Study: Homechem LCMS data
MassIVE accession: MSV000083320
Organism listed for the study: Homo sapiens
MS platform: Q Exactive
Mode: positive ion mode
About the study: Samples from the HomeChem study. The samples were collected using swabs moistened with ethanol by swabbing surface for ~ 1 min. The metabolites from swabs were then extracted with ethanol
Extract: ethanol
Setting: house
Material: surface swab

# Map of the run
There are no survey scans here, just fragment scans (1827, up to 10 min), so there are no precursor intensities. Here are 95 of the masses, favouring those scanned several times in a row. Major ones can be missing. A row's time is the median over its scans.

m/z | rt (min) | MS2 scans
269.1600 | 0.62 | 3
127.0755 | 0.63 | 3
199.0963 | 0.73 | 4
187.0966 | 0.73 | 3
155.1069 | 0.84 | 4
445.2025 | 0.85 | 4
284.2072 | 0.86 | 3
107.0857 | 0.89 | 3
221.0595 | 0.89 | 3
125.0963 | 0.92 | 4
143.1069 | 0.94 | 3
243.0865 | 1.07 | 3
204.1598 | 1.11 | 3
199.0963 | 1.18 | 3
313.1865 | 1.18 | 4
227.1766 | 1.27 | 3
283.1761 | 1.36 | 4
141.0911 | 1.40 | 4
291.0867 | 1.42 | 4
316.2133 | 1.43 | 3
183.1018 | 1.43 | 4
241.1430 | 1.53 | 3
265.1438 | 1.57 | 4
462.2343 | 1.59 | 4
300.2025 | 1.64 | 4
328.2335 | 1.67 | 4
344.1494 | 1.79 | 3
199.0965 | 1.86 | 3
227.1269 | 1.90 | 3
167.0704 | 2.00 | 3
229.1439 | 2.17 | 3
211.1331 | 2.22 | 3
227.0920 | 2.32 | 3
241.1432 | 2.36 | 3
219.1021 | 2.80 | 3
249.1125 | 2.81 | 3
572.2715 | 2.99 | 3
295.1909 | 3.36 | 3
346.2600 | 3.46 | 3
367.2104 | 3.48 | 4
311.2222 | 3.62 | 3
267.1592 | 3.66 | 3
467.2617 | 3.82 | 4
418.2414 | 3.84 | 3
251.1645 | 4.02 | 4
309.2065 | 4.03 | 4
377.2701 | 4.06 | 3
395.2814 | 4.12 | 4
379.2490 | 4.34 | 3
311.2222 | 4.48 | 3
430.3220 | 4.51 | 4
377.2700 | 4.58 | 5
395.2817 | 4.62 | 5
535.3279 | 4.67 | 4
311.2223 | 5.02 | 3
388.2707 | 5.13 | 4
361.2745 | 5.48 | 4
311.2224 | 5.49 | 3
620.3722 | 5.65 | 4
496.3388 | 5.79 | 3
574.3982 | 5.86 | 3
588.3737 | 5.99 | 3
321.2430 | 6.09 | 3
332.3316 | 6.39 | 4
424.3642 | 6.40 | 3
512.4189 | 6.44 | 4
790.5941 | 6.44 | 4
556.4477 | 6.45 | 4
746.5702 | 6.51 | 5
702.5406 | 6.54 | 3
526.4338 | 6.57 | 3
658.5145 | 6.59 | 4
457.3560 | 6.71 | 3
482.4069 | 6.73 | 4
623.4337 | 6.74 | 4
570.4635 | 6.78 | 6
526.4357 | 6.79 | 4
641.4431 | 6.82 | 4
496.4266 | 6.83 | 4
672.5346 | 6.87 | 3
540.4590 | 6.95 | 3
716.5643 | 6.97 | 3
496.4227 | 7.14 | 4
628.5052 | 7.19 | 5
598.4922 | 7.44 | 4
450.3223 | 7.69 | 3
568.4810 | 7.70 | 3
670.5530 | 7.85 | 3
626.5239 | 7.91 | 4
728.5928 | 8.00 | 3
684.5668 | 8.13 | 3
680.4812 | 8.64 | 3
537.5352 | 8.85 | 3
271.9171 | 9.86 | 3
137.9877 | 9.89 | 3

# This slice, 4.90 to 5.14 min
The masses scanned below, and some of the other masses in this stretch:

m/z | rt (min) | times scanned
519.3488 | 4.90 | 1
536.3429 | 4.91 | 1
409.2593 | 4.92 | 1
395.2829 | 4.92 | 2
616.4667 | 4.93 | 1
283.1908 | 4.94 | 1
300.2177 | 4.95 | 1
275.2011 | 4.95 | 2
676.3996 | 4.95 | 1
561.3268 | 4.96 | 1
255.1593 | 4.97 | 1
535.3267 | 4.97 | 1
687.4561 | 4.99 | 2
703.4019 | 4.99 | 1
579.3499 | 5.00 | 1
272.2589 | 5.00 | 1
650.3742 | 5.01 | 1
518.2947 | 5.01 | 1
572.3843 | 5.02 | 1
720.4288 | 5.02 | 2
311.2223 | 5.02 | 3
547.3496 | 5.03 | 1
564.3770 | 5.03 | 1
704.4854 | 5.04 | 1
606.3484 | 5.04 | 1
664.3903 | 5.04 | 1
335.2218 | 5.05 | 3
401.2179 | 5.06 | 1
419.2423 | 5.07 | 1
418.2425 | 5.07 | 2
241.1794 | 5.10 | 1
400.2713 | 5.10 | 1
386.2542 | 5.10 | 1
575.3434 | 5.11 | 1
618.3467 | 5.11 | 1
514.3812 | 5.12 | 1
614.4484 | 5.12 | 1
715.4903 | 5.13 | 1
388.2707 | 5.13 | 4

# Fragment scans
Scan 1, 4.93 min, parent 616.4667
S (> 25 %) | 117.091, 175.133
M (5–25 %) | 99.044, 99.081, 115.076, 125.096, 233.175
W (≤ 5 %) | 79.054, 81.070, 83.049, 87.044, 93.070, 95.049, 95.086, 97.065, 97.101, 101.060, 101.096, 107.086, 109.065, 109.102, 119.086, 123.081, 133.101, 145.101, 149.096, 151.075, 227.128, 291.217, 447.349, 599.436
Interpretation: Tentatively PPG (10), CC(O)COC(C)COC(C)COC(C)COC(C)COC(C)COC(C)COC(C)COC(C)COC(C)CO (C30H62O11, [M+NH4]+).
Fragment ions: 81.070 = C6H9+ | 95.086 = C7H11+ | 99.044 = C5H7O2+ | 99.081 = C6H11O+ | 107.086 = C8H11+ | 115.076 = C6H11O2+ | 117.091 = C6H13O2+ | 175.133 = C9H19O3+ | 233.175 = C12H25O4+
Ranked candidates for C30H62O11 [M+NH4]+: 68% PPG (10), CC(O)COC(C)COC(C)COC(C)COC(C)COC(C)COC(C)COC(C)COC(C)COC(C)CO | 7% CC(O)COC(C)COC(C)COC(C)COC(C)COCC(C)OCC(C)OCC(C)OCC(C)OCC(C)O | 25% none of these

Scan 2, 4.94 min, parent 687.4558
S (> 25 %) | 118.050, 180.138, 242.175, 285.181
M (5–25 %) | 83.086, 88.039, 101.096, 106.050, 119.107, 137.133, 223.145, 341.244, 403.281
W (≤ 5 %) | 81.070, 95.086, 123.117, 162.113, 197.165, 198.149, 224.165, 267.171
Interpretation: C34H63N4O10+; most likely C34H62N4O10 as [M+H]+. No structure assigned. Class: Carboxylic acids and derivatives.
Fragment ions: 83.086 = C6H11+ | 88.039 = C3H6NO2+ | 101.096 = C6H13O+ | 106.050 = C3H8NO3+ | 118.050 = C4H8NO3+ | 119.107 = C6H15O2+ | 137.133 = C10H17+ | 180.138 = C11H18NO+ | 223.145 = C12H19N2O2+ | 242.175 = C13H24NO3+ | 285.181 = C14H25N2O4+ | 341.244 = C18H33N2O4+ | 403.281 = C20H39N2O6+
Ranked candidates for C34H62N4O10 [M+H]+: 15% CC1(C)CC(NC(=O)OCCCCCCOC(=O)NC2CC(C)(C)CC(C)(CNC(=O)OCCO)C2)CC(C)(CNC(=O)OCCO)C1 (in silico) | 3% CC1(C)CC(NC(=O)OCCO)CC(C)(CNC(=O)OCCCCCCOC(=O)NCC2(C)CC(NC(=O)OCCO)CC(C)(C)C2)C1 (in silico) | 82% none of these

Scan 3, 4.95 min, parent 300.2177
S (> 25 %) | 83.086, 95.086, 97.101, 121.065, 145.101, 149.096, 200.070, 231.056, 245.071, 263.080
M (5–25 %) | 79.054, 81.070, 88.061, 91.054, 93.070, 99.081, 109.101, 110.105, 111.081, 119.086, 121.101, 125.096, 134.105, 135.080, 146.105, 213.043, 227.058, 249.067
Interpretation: Best ion formula, uncertain: C16H30NO4+. Another ion of the same compound would help confirm this.
Fragment ions: 79.054 = C6H7+ | 81.070 = C6H9+ | 83.086 = C6H11+ | 91.054 = C7H7+ | 93.070 = C7H9+ | 95.086 = C7H11+ | 97.101 = C7H13+ | 99.081 = C6H11O+ | 109.101 = C8H13+ | 111.081 = C7H11O+ | 119.086 = C9H11+ | 121.065 = C8H9O+ | 121.101 = C9H13+ | 135.080 = C9H11O+ | 145.101 = C11H13+ | 149.096 = C10H13O+

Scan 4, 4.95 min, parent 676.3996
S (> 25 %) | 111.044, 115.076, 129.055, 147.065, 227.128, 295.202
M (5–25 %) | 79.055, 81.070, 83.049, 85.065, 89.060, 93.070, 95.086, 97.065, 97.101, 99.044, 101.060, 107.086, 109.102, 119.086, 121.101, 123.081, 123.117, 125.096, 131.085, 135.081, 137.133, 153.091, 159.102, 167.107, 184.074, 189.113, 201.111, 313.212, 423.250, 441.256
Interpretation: Small ions: 159.102 C8H15O3+, 137.133 C10H17+, 135.081 C9H11O+, 131.085 C10H11+, 129.055 C6H9O3+, 123.117 C9H15+, 123.081 C8H11O+, 121.101 C9H13+, 119.086 C9H11+, 115.076 C6H11O2+, 111.044 C6H7O2+, 109.102 C8H13+, 107.086 C8H11+, 101.060 C5H9O2+, 99.044 C5H7O2+, 97.101 C7H13+, 97.065 C6H9O+, 95.086 C7H11+, 93.070 C7H9+, 89.060 C4H9O2+, 85.065 C5H9O+, 83.049 C5H7O+, 81.070 C6H9+, 79.055 C6H7+. No formula scored well. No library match.

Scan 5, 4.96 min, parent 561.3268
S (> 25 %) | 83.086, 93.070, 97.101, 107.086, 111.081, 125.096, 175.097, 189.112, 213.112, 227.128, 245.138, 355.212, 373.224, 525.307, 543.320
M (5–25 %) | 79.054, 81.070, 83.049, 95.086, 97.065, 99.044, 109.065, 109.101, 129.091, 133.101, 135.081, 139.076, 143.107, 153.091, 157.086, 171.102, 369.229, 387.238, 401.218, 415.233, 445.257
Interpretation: Best ion formula, uncertain: C28H49O11+.
Fragment ions: 79.054 = C6H7+ | 81.070 = C6H9+ | 83.049 = C5H7O+ | 83.086 = C6H11+ | 93.070 = C7H9+ | 95.086 = C7H11+ | 97.065 = C6H9O+ | 97.101 = C7H13+ | 99.044 = C5H7O2+ | 107.086 = C8H11+ | 109.065 = C7H9O+ | 109.101 = C8H13+ | 111.081 = C7H11O+ | 129.091 = C7H13O2+ | 133.101 = C10H13+ | 135.081 = C9H11O+ | 139.076 = C8H11O2+ | 143.107 = C8H15O2+ | 153.091 = C9H13O2+ | 157.086 = C8H13O3+ | 171.102 = C9H15O3+ | 175.097 = C8H15O4+ | 189.112 = C9H17O4+ | 213.112 = C11H17O4+ | 227.128 = C12H19O4+ | 245.138 = C12H21O5+ | 355.212 = C19H31O6+ | 373.224 = C19H33O7+ | 387.238 = C20H35O7+ | 401.218 = C20H33O8+ | 415.233 = C21H35O8+ | 525.307 = C28H45O9+ (loss of 2 H2O)

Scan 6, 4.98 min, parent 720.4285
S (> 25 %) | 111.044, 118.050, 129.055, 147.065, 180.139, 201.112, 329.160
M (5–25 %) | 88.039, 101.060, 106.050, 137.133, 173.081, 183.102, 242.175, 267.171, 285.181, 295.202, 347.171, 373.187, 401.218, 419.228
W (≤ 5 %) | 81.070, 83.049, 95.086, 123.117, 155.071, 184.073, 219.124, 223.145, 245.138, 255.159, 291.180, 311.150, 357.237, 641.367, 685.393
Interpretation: Best ion formula, uncertain: C34H62N3O13+.
Fragment ions: 81.070 = C6H9+ | 88.039 = C3H6NO2+ | 101.060 = C5H9O2+ | 106.050 = C3H8NO3+ | 111.044 = C6H7O2+ | 118.050 = C4H8NO3+ | 129.055 = C6H9O3+ | 137.133 = C10H17+ | 147.065 = C6H11O4+ | 155.071 = C8H11O3+ | 173.081 = C8H13O4+ | 180.139 = C11H18NO+ | 183.102 = C10H15O3+ | 201.112 = C10H17O4+ | 242.175 = C13H24NO3+ | 267.171 = C14H23N2O3+ | 285.181 = C14H25N2O4+ | 295.202 = C16H27N2O3+ | 329.160 = C16H25O7+ | 347.171 = C16H27O8+ | 373.187 = C18H29O8+ | 401.218 = C20H33O8+ | 419.228 = C20H35O9+ | 685.393 = C34H57N2O12+ (loss of H2O + NH3)

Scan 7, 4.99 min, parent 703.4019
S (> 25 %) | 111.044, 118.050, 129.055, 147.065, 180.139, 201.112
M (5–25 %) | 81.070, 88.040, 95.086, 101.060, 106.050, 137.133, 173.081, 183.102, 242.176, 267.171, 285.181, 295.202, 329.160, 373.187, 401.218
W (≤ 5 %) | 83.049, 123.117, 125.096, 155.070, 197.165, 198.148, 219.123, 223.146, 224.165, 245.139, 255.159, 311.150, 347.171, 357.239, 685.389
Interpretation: Small ions: 173.081 C8H13O4+, 137.133 C10H17+, 129.055 C6H9O3+, 118.050 C4H8NO3+, 111.044 C6H7O2+, 106.050 C3H8NO3+, 101.060 C5H9O2+, 95.086 C7H11+, 88.040 C3H6NO2+, 81.070 C6H9+. Candidate ion formulas, none certain: C34H59N2O13+, score 0.38. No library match.

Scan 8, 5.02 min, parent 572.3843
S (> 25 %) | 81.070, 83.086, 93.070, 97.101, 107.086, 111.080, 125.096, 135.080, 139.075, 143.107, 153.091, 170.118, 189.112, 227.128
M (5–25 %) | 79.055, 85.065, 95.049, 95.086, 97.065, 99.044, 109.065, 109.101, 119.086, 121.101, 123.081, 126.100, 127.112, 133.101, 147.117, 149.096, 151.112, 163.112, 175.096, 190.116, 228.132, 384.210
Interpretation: Small ions: 170.118 C9H16NO2+, 163.112 C11H15O+, 151.112 C10H15O+, 149.096 C10H13O+, 147.117 C11H15+, 143.107 C8H15O2+, 133.101 C10H13+, 127.112 C8H15O+, 123.081 C8H11O+, 121.101 C9H13+, 119.086 C9H11+, 111.080 C7H11O+, 109.101 C8H13+, 109.065 C7H9O+, 107.086 C8H11+, 99.044 C5H7O2+, 97.101 C7H13+, 97.065 C6H9O+, 95.086 C7H11+, 95.049 C6H7O+, 93.070 C7H9+, 85.065 C5H9O+, 83.086 C6H11+, 81.070 C6H9+, 79.055 C6H7+. Candidate ion formulas, none certain: C27H60NO7P2+, score 0.10. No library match.

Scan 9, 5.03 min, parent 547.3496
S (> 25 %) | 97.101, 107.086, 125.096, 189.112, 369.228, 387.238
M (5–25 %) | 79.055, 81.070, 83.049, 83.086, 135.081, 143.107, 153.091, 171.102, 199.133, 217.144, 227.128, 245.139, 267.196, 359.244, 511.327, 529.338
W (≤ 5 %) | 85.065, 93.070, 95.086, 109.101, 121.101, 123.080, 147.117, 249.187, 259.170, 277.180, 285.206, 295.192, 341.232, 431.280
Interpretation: C28H51O10+; most likely C28H50O10 as [M+H]+. No structure assigned.
Fragment ions: 79.055 = C6H7+ | 81.070 = C6H9+ | 83.049 = C5H7O+ | 83.086 = C6H11+ | 93.070 = C7H9+ | 95.086 = C7H11+ | 97.101 = C7H13+ | 107.086 = C8H11+ | 109.101 = C8H13+ | 135.081 = C9H11O+ | 143.107 = C8H15O2+ | 153.091 = C9H13O2+ | 171.102 = C9H15O3+ | 189.112 = C9H17O4+ | 199.133 = C11H19O3+ | 217.144 = C11H21O4+ | 227.128 = C12H19O4+ | 245.139 = C12H21O5+ | 267.196 = C16H27O3+ | 359.244 = C19H35O6+ | 369.228 = C20H33O6+ | 387.238 = C20H35O7+ | 511.327 = C28H47O8+ (loss of 2 H2O) | 529.338 = C28H49O9+ (loss of H2O)

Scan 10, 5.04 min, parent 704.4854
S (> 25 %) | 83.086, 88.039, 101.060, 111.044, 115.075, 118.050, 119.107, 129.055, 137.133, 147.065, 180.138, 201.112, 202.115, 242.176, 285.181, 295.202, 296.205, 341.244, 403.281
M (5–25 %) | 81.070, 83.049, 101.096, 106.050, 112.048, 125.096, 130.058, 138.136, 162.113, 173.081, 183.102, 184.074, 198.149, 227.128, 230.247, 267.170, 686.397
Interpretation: Elutes with scan 2, and together they fit one molecule, C34H62N4O10, as [M+H]+ there and [M+NH4]+ here. From this scan alone: Small ions: 162.113 C7H16NO3+, 147.065 C6H11O4+, 137.133 C10H17+, 129.055 C6H9O3+, 119.107 C6H15O2+, 118.050 C4H8NO3+, 115.075 C6H11O2+, 111.044 C6H7O2+, 106.050 C3H8NO3+, 101.096 C6H13O+, 101.060 C5H9O2+, 88.039 C3H6NO2+, 83.086 C6H11+, 83.049 C5H7O+, 81.070 C6H9+. Candidate ion formulas, none certain: C39H66N3O8+, score 0.36. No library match.

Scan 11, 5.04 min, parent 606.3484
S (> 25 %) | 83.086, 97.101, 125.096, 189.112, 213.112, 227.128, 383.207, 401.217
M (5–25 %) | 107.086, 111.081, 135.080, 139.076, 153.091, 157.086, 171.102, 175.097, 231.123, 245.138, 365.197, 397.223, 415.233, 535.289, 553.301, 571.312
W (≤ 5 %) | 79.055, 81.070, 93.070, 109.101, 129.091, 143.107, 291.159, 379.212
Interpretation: Best ion formula, uncertain: C29H52NO12+.
Fragment ions: 79.055 = C6H7+ | 83.086 = C6H11+ | 93.070 = C7H9+ | 97.101 = C7H13+ | 107.086 = C8H11+ | 111.081 = C7H11O+ | 135.080 = C9H11O+ | 139.076 = C8H11O2+ | 153.091 = C9H13O2+ | 157.086 = C8H13O3+ | 171.102 = C9H15O3+ | 175.097 = C8H15O4+ | 189.112 = C9H17O4+ | 213.112 = C11H17O4+ | 227.128 = C12H19O4+ | 231.123 = C11H19O5+ | 245.138 = C12H21O5+ | 383.207 = C20H31O7+ | 397.223 = C21H33O7+ | 401.217 = C20H33O8+ | 415.233 = C21H35O8+ | 535.289 = C29H43O9+ | 553.301 = C29H45O10+ (loss of 2 H2O + NH3) | 571.312 = C29H47O11+ (loss of H2O + NH3)

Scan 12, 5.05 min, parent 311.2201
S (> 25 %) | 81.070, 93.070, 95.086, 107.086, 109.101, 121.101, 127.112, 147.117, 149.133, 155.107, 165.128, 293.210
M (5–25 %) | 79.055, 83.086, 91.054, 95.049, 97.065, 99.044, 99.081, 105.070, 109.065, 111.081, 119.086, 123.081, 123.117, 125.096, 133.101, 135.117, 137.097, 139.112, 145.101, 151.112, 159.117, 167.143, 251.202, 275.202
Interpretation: Neutral losses: H2O to 293.210. Small ions: 167.143 C11H19O+, 155.107 C9H15O2+, 151.112 C10H15O+, 149.133 C11H17+, 147.117 C11H15+, 135.117 C10H15+, 133.101 C10H13+, 127.112 C8H15O+, 123.117 C9H15+, 123.081 C8H11O+, 121.101 C9H13+, 119.086 C9H11+, 111.081 C7H11O+, 109.101 C8H13+, 109.065 C7H9O+, 107.086 C8H11+, 105.070 C8H9+, 99.081 C6H11O+, 99.044 C5H7O2+, 97.065 C6H9O+, 95.086 C7H11+, 95.049 C6H7O+, 93.070 C7H9+, 91.054 C7H7+, 83.086 C6H11+, 81.070 C6H9+, 79.055 C6H7+. Candidate ion formulas, none certain: C16H32NaO4+, score 0.19. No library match.

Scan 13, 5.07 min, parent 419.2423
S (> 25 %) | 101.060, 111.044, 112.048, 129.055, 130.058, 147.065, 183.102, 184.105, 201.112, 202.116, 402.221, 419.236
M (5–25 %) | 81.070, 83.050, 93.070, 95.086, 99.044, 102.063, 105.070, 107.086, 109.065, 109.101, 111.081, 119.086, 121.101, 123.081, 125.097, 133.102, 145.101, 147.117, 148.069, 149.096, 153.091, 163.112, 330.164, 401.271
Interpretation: Small ions: 163.112 C11H15O+, 149.096 C10H13O+, 147.117 C11H15+, 147.065 C6H11O4+, 145.101 C11H13+, 133.102 C10H13+, 129.055 C6H9O3+, 123.081 C8H11O+, 121.101 C9H13+, 119.086 C9H11+, 111.081 C7H11O+, 111.044 C6H7O2+, 109.101 C8H13+, 109.065 C7H9O+, 107.086 C8H11+, 105.070 C8H9+, 101.060 C5H9O2+, 99.044 C5H7O2+, 95.086 C7H11+, 93.070 C7H9+, 83.050 C5H7O+, 81.070 C6H9+. No formula scored well. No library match.

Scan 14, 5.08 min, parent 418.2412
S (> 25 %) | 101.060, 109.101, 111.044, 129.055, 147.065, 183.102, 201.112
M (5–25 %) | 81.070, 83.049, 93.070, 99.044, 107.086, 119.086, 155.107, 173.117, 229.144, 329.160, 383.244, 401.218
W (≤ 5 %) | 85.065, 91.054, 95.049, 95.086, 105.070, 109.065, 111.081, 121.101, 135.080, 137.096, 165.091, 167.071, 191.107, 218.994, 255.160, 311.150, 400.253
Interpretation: Small ions: 155.107 C9H15O2+, 147.065 C6H11O4+, 129.055 C6H9O3+, 119.086 C9H11+, 111.044 C6H7O2+, 109.101 C8H13+, 107.086 C8H11+, 101.060 C5H9O2+, 99.044 C5H7O2+, 93.070 C7H9+, 83.049 C5H7O+, 81.070 C6H9+. Candidate ion formulas, none certain: C18H37NNaO8+, score 0.21. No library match.

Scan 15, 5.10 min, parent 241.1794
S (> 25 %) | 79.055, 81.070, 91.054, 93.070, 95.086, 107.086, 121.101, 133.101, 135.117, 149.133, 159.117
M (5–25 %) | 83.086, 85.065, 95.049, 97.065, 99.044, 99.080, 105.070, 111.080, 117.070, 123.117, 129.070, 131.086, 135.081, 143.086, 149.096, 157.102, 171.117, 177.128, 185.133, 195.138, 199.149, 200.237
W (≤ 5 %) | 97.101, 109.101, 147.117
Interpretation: Tentatively the lipid FA 12:2;O ethyl ester (C14H24O3, [M+H]+).
Fragment ions: 79.055 = C6H7+ | 81.070 = C6H9+ | 83.086 = C6H11+ | 85.065 = C5H9O+ | 91.054 = C7H7+ | 93.070 = C7H9+ | 95.049 = C6H7O+ | 95.086 = C7H11+ | 97.065 = C6H9O+ | 97.101 = C7H13+ | 99.044 = C5H7O2+ | 99.080 = C6H11O+ | 105.070 = C8H9+ | 107.086 = C8H11+ | 109.101 = C8H13+ | 111.080 = C7H11O+ | 117.070 = C9H9+ | 121.101 = C9H13+ | 123.117 = C9H15+ | 129.070 = C10H9+ | 131.086 = C10H11+ | 135.117 = C10H15+ | 143.086 = C11H11+ | 147.117 = C11H15+ | 149.133 = C11H17+ (loss of C3H8O3) | 157.102 = C12H13+ | 159.117 = C12H15+ | 171.117 = C13H15+ | 177.128 = C12H17O+ | 195.138 = C12H19O2+ (loss of C2H6O)

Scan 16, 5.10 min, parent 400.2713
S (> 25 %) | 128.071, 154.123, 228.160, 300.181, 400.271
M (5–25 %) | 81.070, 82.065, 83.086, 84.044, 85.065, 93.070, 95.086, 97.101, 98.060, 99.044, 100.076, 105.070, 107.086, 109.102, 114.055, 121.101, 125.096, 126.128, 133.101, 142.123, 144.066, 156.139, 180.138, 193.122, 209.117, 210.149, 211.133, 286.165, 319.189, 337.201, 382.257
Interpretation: Small ions: 156.139 C9H18NO+, 154.123 C9H16NO+, 144.066 C6H10NO3+, 142.123 C8H16NO+, 133.101 C10H13+, 128.071 C6H10NO2+, 126.128 C8H16N+, 121.101 C9H13+, 114.055 C5H8NO2+, 109.102 C8H13+, 107.086 C8H11+, 105.070 C8H9+, 100.076 C5H10NO+, 99.044 C5H7O2+, 98.060 C5H8NO+, 97.101 C7H13+, 95.086 C7H11+, 93.070 C7H9+, 85.065 C5H9O+, 84.044 C4H6NO+, 83.086 C6H11+, 82.065 C5H8N+, 81.070 C6H9+. Often a marker: 84.044 (glutamate or glutamine fragment); isomers are possible. Candidate ion formulas, none certain: C21H38NO6+, score 0.41. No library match.

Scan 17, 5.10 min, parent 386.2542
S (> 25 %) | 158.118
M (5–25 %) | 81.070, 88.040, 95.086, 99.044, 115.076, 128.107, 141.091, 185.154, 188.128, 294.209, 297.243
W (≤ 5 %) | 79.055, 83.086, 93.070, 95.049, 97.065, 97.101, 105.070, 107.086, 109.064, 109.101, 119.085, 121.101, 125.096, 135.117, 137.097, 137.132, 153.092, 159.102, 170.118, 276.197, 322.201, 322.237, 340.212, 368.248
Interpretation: Best ion formula, uncertain: C20H36NO6+.
Fragment ions: 81.070 = C6H9+ | 88.040 = C3H6NO2+ | 93.070 = C7H9+ | 95.086 = C7H11+ | 97.065 = C6H9O+ | 99.044 = C5H7O2+ | 115.076 = C6H11O2+ | 119.085 = C9H11+ | 128.107 = C7H14NO+ | 137.132 = C10H17+ | 141.091 = C8H13O2+ | 158.118 = C8H16NO2+ | 170.118 = C9H16NO2+ | 185.154 = C11H21O2+ | 188.128 = C9H18NO3+ | 297.243 = C18H33O3+ (loss of C2H3NO3)

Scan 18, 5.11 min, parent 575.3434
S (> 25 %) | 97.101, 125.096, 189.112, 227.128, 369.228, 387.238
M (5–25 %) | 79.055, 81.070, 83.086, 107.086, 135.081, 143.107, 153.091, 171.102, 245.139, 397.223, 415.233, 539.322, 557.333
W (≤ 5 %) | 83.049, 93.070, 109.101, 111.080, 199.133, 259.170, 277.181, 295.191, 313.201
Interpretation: Best ion formula, uncertain: C29H51O11+.
Fragment ions: 79.055 = C6H7+ | 81.070 = C6H9+ | 83.086 = C6H11+ | 93.070 = C7H9+ | 97.101 = C7H13+ | 107.086 = C8H11+ | 135.081 = C9H11O+ | 143.107 = C8H15O2+ | 153.091 = C9H13O2+ | 171.102 = C9H15O3+ | 189.112 = C9H17O4+ | 227.128 = C12H19O4+ | 245.139 = C12H21O5+ | 369.228 = C20H33O6+ | 387.238 = C20H35O7+ | 397.223 = C21H33O7+ | 415.233 = C21H35O8+ | 539.322 = C29H47O9+ (loss of 2 H2O) | 557.333 = C29H49O10+ (loss of H2O)

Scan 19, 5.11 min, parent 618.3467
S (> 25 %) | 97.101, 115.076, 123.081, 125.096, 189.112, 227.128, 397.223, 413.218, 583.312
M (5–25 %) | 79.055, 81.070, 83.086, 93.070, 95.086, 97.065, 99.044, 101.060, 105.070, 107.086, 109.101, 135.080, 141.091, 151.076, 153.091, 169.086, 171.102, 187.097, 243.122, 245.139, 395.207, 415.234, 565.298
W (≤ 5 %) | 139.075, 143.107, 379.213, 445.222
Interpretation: Small ions: 171.102 C9H15O3+, 141.091 C8H13O2+, 135.080 C9H11O+, 123.081 C8H11O+, 115.076 C6H11O2+, 109.101 C8H13+, 107.086 C8H11+, 105.070 C8H9+, 101.060 C5H9O2+, 99.044 C5H7O2+, 97.101 C7H13+, 97.065 C6H9O+, 95.086 C7H11+, 93.070 C7H9+, 83.086 C6H11+, 81.070 C6H9+, 79.055 C6H7+. Candidate ion formulas, none certain: C30H52NO12+, score 0.16. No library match.

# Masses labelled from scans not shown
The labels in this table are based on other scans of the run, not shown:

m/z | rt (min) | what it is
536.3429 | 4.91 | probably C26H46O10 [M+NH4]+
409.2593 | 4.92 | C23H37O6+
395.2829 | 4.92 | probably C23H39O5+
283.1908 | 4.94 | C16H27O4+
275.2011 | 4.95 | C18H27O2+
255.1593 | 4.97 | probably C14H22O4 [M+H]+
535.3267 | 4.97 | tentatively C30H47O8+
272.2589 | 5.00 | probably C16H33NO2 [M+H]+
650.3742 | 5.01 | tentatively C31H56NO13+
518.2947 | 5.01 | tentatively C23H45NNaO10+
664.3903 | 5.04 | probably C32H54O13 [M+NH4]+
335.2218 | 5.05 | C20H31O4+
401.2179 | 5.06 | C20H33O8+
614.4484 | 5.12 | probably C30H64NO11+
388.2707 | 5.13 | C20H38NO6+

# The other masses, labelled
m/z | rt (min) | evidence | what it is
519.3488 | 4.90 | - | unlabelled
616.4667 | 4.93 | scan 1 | tentatively PPG (10), C30H62O11 [M+NH4]+, usually a lab contaminant
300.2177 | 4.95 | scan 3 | tentatively C16H30NO4+
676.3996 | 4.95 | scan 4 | unlabelled
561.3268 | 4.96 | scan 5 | tentatively C28H49O11+
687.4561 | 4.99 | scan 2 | probably C34H62N4O10 [M+H]+
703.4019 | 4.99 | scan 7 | unlabelled
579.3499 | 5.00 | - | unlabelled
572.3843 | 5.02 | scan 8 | unlabelled
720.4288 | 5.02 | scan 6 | tentatively C34H62N3O13+
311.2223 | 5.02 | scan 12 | unlabelled
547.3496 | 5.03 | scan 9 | probably C28H50O10 [M+H]+
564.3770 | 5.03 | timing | probably [M+NH4]+ of the molecule that gives 547.3496 (C28H50O10)
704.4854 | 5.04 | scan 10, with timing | probably [M+NH4]+ of the molecule that gives 687.4561 (C34H62N4O10)
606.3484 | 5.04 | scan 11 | tentatively C29H52NO12+
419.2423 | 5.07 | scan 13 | unlabelled
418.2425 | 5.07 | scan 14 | unlabelled
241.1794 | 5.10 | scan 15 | tentatively FA 12:2;O ethyl ester, C14H24O3 [M+H]+
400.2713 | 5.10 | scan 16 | unlabelled
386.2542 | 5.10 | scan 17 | tentatively C20H36NO6+
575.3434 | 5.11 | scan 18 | tentatively C29H51O11+
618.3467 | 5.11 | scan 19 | unlabelled
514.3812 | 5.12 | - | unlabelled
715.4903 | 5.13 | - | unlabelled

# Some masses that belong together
- At 4.99 min, 2 masses probably come from one molecule, C34H62N4O10: 687.4561 [M+H]+ and 704.4854 [M+NH4]+.
- At 5.03 min, 2 masses probably come from one molecule, C28H50O10: 547.3496 [M+H]+ and 564.3770 [M+NH4]+.